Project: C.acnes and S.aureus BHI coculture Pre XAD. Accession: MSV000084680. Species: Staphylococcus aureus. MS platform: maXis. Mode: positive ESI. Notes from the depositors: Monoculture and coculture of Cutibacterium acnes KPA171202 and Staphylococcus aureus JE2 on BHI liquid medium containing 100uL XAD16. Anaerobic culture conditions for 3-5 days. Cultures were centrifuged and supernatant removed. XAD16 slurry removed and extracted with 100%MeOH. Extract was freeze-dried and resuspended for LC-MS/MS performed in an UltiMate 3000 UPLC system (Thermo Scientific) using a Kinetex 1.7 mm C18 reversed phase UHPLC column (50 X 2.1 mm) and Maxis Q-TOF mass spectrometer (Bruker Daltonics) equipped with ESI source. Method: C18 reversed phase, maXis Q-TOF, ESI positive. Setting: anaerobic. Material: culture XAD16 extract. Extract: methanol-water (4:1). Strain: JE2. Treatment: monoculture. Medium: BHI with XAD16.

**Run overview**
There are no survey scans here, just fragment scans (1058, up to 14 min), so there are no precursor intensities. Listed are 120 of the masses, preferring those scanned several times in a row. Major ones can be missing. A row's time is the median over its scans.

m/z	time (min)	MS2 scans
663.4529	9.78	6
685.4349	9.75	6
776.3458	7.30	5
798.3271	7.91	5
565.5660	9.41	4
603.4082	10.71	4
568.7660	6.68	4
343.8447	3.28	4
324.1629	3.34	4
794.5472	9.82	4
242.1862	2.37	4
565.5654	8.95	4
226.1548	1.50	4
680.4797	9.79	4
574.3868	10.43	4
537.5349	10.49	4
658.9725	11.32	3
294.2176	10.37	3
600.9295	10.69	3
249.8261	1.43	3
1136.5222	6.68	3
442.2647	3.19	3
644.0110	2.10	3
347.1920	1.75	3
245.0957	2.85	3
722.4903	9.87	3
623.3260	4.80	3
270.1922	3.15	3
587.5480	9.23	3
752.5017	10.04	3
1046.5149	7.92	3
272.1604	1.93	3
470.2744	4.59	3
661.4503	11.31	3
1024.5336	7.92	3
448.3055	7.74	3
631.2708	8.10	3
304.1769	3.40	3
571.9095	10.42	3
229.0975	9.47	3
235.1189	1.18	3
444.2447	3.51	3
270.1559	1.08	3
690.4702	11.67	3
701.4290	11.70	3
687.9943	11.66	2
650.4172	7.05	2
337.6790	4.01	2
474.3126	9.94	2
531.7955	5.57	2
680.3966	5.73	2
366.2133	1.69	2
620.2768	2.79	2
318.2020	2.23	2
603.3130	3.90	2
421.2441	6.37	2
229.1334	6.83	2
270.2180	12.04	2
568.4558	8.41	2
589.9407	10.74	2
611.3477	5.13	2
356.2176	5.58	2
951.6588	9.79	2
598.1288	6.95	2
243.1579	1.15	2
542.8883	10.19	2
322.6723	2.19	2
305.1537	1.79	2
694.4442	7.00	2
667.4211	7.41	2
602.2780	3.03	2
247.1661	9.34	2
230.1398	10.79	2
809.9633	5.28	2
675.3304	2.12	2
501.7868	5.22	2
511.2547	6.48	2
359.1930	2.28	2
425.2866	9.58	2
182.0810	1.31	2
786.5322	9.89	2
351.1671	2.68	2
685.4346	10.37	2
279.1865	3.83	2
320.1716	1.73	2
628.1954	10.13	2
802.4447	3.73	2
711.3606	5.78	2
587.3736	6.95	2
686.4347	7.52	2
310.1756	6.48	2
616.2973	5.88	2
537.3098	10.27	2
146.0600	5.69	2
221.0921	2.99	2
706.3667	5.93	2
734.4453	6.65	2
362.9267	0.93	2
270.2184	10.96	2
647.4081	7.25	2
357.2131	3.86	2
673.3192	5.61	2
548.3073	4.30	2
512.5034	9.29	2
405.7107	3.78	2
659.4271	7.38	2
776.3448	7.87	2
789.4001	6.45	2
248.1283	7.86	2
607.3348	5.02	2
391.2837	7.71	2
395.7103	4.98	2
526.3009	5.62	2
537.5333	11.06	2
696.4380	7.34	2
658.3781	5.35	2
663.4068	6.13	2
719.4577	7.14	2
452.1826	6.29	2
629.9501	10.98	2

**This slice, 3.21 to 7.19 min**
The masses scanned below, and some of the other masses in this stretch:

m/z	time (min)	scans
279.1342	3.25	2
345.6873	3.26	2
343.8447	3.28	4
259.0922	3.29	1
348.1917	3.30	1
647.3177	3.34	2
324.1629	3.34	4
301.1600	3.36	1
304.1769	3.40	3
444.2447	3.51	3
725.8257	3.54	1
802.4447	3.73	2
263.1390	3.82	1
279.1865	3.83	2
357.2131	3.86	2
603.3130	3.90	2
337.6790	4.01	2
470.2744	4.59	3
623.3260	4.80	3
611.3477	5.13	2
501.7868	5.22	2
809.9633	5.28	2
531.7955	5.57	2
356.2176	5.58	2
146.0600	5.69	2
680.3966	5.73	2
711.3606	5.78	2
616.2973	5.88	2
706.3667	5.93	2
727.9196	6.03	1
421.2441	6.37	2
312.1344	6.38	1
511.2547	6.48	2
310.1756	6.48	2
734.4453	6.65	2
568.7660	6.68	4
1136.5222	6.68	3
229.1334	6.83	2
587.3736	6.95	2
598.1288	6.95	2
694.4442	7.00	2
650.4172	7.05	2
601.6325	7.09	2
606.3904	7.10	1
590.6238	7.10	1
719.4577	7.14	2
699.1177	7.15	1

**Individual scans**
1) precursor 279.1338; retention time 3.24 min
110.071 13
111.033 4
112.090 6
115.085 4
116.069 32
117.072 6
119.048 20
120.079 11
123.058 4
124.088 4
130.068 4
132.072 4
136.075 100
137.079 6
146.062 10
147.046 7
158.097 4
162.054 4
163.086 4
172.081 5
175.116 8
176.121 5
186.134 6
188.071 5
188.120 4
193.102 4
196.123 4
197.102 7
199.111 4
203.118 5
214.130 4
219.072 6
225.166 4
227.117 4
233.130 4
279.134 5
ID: C14H19N2O4+; most likely C14H18N2O4 as [M+H]+. No structure assigned. Class: Carboxylic acids and derivatives. This scan alone may not settle the call.
Peak formulas, by exact mass: 279.134 precursor; 203.118 C12H15N2O+; 188.071 C11H10NO2+; 163.086 C9H11N2O+; 136.075 C8H10NO+; 119.048 C8H7O+

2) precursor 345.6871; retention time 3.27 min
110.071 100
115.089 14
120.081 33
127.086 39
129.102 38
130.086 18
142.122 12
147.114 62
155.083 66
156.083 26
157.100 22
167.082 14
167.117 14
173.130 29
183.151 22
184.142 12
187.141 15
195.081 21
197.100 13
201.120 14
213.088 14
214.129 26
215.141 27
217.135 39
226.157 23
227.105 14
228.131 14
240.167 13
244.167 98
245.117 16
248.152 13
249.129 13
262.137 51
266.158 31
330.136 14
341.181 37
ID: Low-mass fragments fit 120.081 C8H10N+, 110.071 C5H8N3+. Formula: undetermined. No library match.

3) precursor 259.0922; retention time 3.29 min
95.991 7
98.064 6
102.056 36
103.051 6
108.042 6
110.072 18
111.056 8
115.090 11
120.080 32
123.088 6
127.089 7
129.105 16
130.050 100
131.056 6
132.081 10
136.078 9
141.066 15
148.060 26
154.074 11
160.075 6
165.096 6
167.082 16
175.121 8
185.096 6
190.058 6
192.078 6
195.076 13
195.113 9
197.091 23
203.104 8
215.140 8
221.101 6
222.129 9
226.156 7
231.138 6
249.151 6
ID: Ion formula probably C10H15N2O6+.
Peak formulas, by exact mass: 197.091 C9H13N2O3+; 195.076 C9H11N2O3+; 167.082 C8H11N2O2+; 154.074 C7H10N2O2+•; 148.060 C5H10NO4+; 141.066 C6H9N2O2+; 132.081 C9H10N+; 130.050 C5H8NO3+; 120.080 C8H10N+; 111.056 C5H7N2O+; 103.051 C3H7N2O2+; 102.056 C4H8NO2+

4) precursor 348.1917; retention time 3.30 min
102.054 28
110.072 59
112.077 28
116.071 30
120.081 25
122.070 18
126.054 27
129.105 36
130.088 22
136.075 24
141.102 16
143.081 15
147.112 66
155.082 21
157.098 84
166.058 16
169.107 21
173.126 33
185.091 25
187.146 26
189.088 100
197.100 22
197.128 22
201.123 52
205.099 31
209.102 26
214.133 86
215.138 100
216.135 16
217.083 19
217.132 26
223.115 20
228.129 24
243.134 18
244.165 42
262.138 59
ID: Low-mass fragments fit 147.112 C6H15N2O2+, 143.081 C6H11N2O2+, 141.102 C7H13N2O+, 120.081 C8H10N+, 116.071 C5H10NO2+, 102.054 C4H8NO2+. Formula: undetermined. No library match.

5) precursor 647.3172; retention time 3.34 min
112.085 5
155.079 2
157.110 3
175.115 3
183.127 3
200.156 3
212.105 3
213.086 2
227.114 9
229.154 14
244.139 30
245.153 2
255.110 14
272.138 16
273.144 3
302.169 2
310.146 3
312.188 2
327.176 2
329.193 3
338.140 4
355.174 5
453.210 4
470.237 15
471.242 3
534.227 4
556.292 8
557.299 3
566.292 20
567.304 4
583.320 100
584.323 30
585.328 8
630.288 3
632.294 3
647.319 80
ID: Ion formula probably C26H47N8O9S+.
Peak formulas, by exact mass: 647.319 precursor; 556.292 C24H42N7O6S+; 244.139 C9H18N5O3+; 229.154 C11H21N2O3+; 227.114 C9H15N4O3+

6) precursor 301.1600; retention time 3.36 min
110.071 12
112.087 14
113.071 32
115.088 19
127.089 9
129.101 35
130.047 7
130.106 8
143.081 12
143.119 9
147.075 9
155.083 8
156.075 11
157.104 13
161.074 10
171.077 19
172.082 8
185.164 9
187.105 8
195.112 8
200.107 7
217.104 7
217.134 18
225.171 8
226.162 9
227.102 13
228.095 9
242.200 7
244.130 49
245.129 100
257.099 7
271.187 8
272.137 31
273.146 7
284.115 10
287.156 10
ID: Low-mass fragments fit 143.119 C7H15N2O+. Formula: undetermined. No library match.

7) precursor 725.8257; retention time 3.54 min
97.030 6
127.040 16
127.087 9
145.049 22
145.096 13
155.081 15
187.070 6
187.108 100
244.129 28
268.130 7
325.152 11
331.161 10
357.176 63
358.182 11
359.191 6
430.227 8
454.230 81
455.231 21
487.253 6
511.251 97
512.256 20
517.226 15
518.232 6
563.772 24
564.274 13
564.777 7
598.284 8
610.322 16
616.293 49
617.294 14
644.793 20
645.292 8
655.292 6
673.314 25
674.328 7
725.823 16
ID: Losses from the precursor: C6H10O5 to 563.772. Low-mass fragments fit 145.096 C6H13N2O2+, 127.087 C6H11N2O+, 127.040 C6H7O3+. Formula: undetermined. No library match.

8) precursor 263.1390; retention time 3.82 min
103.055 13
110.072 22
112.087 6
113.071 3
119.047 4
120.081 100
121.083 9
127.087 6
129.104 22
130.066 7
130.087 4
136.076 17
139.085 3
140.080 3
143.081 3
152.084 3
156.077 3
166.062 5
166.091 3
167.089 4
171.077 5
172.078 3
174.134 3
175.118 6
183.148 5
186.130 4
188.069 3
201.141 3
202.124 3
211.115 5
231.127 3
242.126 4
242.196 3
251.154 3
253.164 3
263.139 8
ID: C14H19N2O3+; most likely C14H18N2O3 as [M+H]+. No structure assigned. Class: Carboxylic acids and derivatives.
Peak formulas, by exact mass: 263.139 precursor; 171.077 C7H11N2O3+; 136.076 C8H10NO+; 130.066 C9H8N+; 127.087 C6H11N2O+; 120.081 C8H10N+; 103.055 C8H7+

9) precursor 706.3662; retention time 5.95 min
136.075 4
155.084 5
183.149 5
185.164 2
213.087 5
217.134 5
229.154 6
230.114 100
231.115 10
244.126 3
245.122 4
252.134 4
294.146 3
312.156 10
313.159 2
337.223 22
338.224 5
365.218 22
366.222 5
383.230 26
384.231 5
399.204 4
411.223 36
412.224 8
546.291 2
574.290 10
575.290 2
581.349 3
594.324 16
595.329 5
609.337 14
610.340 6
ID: Level 4: C43H48FN3O5 | [M+H]+.
Peak formulas, by exact mass: 609.337 C40H46FO4+; 574.290 C42H37FN+; 411.223 C28H28FN2+; 383.230 C23H31N2O3+; 365.218 C20H31NO5+•; 337.223 C19H31NO4+•; 312.156 C14H22N3O5+; 229.154 C11H21N2O3+; 183.149 C10H19N2O+

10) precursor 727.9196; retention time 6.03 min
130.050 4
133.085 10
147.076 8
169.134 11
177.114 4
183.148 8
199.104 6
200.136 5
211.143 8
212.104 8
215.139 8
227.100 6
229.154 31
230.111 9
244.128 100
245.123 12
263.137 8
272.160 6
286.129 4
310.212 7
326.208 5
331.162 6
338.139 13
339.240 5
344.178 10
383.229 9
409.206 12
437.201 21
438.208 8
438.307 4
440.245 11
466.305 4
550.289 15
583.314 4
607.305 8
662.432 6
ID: Low-mass fragments fit 169.134 C9H17N2O+, 147.076 C5H11N2O3+. Formula: undetermined. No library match.

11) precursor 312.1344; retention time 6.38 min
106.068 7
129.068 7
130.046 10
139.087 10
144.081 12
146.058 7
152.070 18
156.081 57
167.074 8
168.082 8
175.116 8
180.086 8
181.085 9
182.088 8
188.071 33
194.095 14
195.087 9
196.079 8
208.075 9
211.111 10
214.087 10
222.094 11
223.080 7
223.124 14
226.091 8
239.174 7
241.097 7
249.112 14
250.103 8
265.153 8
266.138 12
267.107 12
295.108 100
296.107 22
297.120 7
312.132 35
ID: Formula C17H17N3O3 ([M+H]+), rings plus double bonds: 11. No structure assigned.
Peak formulas, by exact mass: 312.132 precursor; 295.108 C17H15N2O3+; 249.112 C12H15N3O3+•; 241.097 C14H13N2O2+; 223.124 C15H15N2+; 214.087 C13H12NO2+; 211.111 C15H15O+; 208.075 C14H10NO+; 194.095 C14H12N+; 188.071 C11H10NO2+; 181.085 C10H13O3+; 156.081 C11H10N+; 152.070 C8H10NO2+; 144.081 C10H10N+; 139.087 C7H11N2O+

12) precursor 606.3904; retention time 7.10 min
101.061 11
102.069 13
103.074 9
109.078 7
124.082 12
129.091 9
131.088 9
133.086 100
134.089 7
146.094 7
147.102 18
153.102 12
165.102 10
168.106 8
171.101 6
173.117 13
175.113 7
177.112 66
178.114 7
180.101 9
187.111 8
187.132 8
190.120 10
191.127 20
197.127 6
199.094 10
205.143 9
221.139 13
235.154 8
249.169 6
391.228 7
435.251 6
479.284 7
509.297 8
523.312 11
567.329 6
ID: Low-mass fragments fit 147.102 C7H15O3+. Formula: undetermined. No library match.

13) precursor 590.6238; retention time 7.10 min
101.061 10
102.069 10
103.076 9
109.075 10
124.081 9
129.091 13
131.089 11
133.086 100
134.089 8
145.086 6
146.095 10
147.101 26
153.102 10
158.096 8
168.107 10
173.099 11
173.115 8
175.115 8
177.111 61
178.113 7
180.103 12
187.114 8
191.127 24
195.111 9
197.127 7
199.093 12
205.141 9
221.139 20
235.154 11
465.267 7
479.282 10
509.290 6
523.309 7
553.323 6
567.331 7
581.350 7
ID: Low-mass fragments fit 158.096 C11H12N+, 129.091 C7H13O2+, 103.076 C5H11O2+, 101.061 C5H9O2+. Formula: undetermined. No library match.

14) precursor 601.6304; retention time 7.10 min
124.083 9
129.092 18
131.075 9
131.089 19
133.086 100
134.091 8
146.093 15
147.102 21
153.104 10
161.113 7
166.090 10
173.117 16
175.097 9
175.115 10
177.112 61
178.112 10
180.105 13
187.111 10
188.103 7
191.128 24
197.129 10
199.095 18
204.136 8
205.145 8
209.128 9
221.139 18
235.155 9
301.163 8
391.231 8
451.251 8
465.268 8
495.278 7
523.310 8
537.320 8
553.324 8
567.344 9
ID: Low-mass fragments fit 133.086 C6H13O3+, 129.092 C7H13O2+. Formula: undetermined. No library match.

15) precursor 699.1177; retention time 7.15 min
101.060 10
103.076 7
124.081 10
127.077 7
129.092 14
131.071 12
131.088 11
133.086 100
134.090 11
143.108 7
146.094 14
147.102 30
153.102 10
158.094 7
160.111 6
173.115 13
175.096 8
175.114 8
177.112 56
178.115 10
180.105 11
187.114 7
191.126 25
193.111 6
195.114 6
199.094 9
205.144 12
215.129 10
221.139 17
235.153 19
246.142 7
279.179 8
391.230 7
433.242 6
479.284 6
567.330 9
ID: Low-mass fragments fit 147.102 C7H15O3+, 103.076 C5H11O2+, 101.060 C5H9O2+. Formula: undetermined. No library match.

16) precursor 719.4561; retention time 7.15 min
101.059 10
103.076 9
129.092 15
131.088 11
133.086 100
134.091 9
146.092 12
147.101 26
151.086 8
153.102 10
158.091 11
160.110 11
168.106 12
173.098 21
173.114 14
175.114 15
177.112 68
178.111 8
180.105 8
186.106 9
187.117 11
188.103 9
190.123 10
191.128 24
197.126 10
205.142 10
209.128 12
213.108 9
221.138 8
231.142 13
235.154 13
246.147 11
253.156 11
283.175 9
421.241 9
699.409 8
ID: Low-mass fragments fit 103.076 C5H11O2+. Formula: undetermined. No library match.

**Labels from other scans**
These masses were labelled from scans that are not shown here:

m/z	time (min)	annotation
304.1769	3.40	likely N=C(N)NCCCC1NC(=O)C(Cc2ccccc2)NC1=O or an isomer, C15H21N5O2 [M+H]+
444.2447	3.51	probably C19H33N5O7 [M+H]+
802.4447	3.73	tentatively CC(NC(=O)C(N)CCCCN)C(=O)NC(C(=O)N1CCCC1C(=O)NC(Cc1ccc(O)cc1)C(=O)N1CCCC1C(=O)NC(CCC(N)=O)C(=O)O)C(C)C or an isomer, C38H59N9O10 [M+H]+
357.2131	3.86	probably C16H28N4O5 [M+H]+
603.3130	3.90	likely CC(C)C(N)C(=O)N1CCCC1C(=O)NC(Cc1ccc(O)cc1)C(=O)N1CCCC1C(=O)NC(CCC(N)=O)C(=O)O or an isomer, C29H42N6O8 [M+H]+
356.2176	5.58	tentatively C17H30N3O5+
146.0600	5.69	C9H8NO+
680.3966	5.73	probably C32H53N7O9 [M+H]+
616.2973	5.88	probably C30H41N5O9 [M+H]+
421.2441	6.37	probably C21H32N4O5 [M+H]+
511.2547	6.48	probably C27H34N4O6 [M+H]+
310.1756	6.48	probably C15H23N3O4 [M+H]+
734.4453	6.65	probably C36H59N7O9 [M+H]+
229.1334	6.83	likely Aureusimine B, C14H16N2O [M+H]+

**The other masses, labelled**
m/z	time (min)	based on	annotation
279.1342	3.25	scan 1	probably C14H18N2O4 [M+H]+
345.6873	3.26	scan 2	no label
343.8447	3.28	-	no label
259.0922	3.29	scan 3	tentatively C10H15N2O6+
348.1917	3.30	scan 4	no label
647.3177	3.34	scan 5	tentatively C26H47N8O9S+
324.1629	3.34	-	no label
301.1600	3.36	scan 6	no label
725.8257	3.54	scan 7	no label
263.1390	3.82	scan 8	probably C14H18N2O3 [M+H]+
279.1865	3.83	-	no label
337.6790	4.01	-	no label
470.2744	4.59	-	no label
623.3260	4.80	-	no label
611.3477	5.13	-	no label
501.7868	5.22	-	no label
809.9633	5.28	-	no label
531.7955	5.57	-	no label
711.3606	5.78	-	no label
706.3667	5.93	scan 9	probably C43H48FN3O5 [M+H]+
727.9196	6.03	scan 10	no label
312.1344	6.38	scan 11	probably C17H17N3O3 [M+H]+
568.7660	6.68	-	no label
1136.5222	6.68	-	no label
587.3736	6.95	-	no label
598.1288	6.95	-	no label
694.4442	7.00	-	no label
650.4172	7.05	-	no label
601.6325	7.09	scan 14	no label
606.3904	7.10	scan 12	no label
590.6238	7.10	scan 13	no label
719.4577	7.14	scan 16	no label
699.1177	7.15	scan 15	no label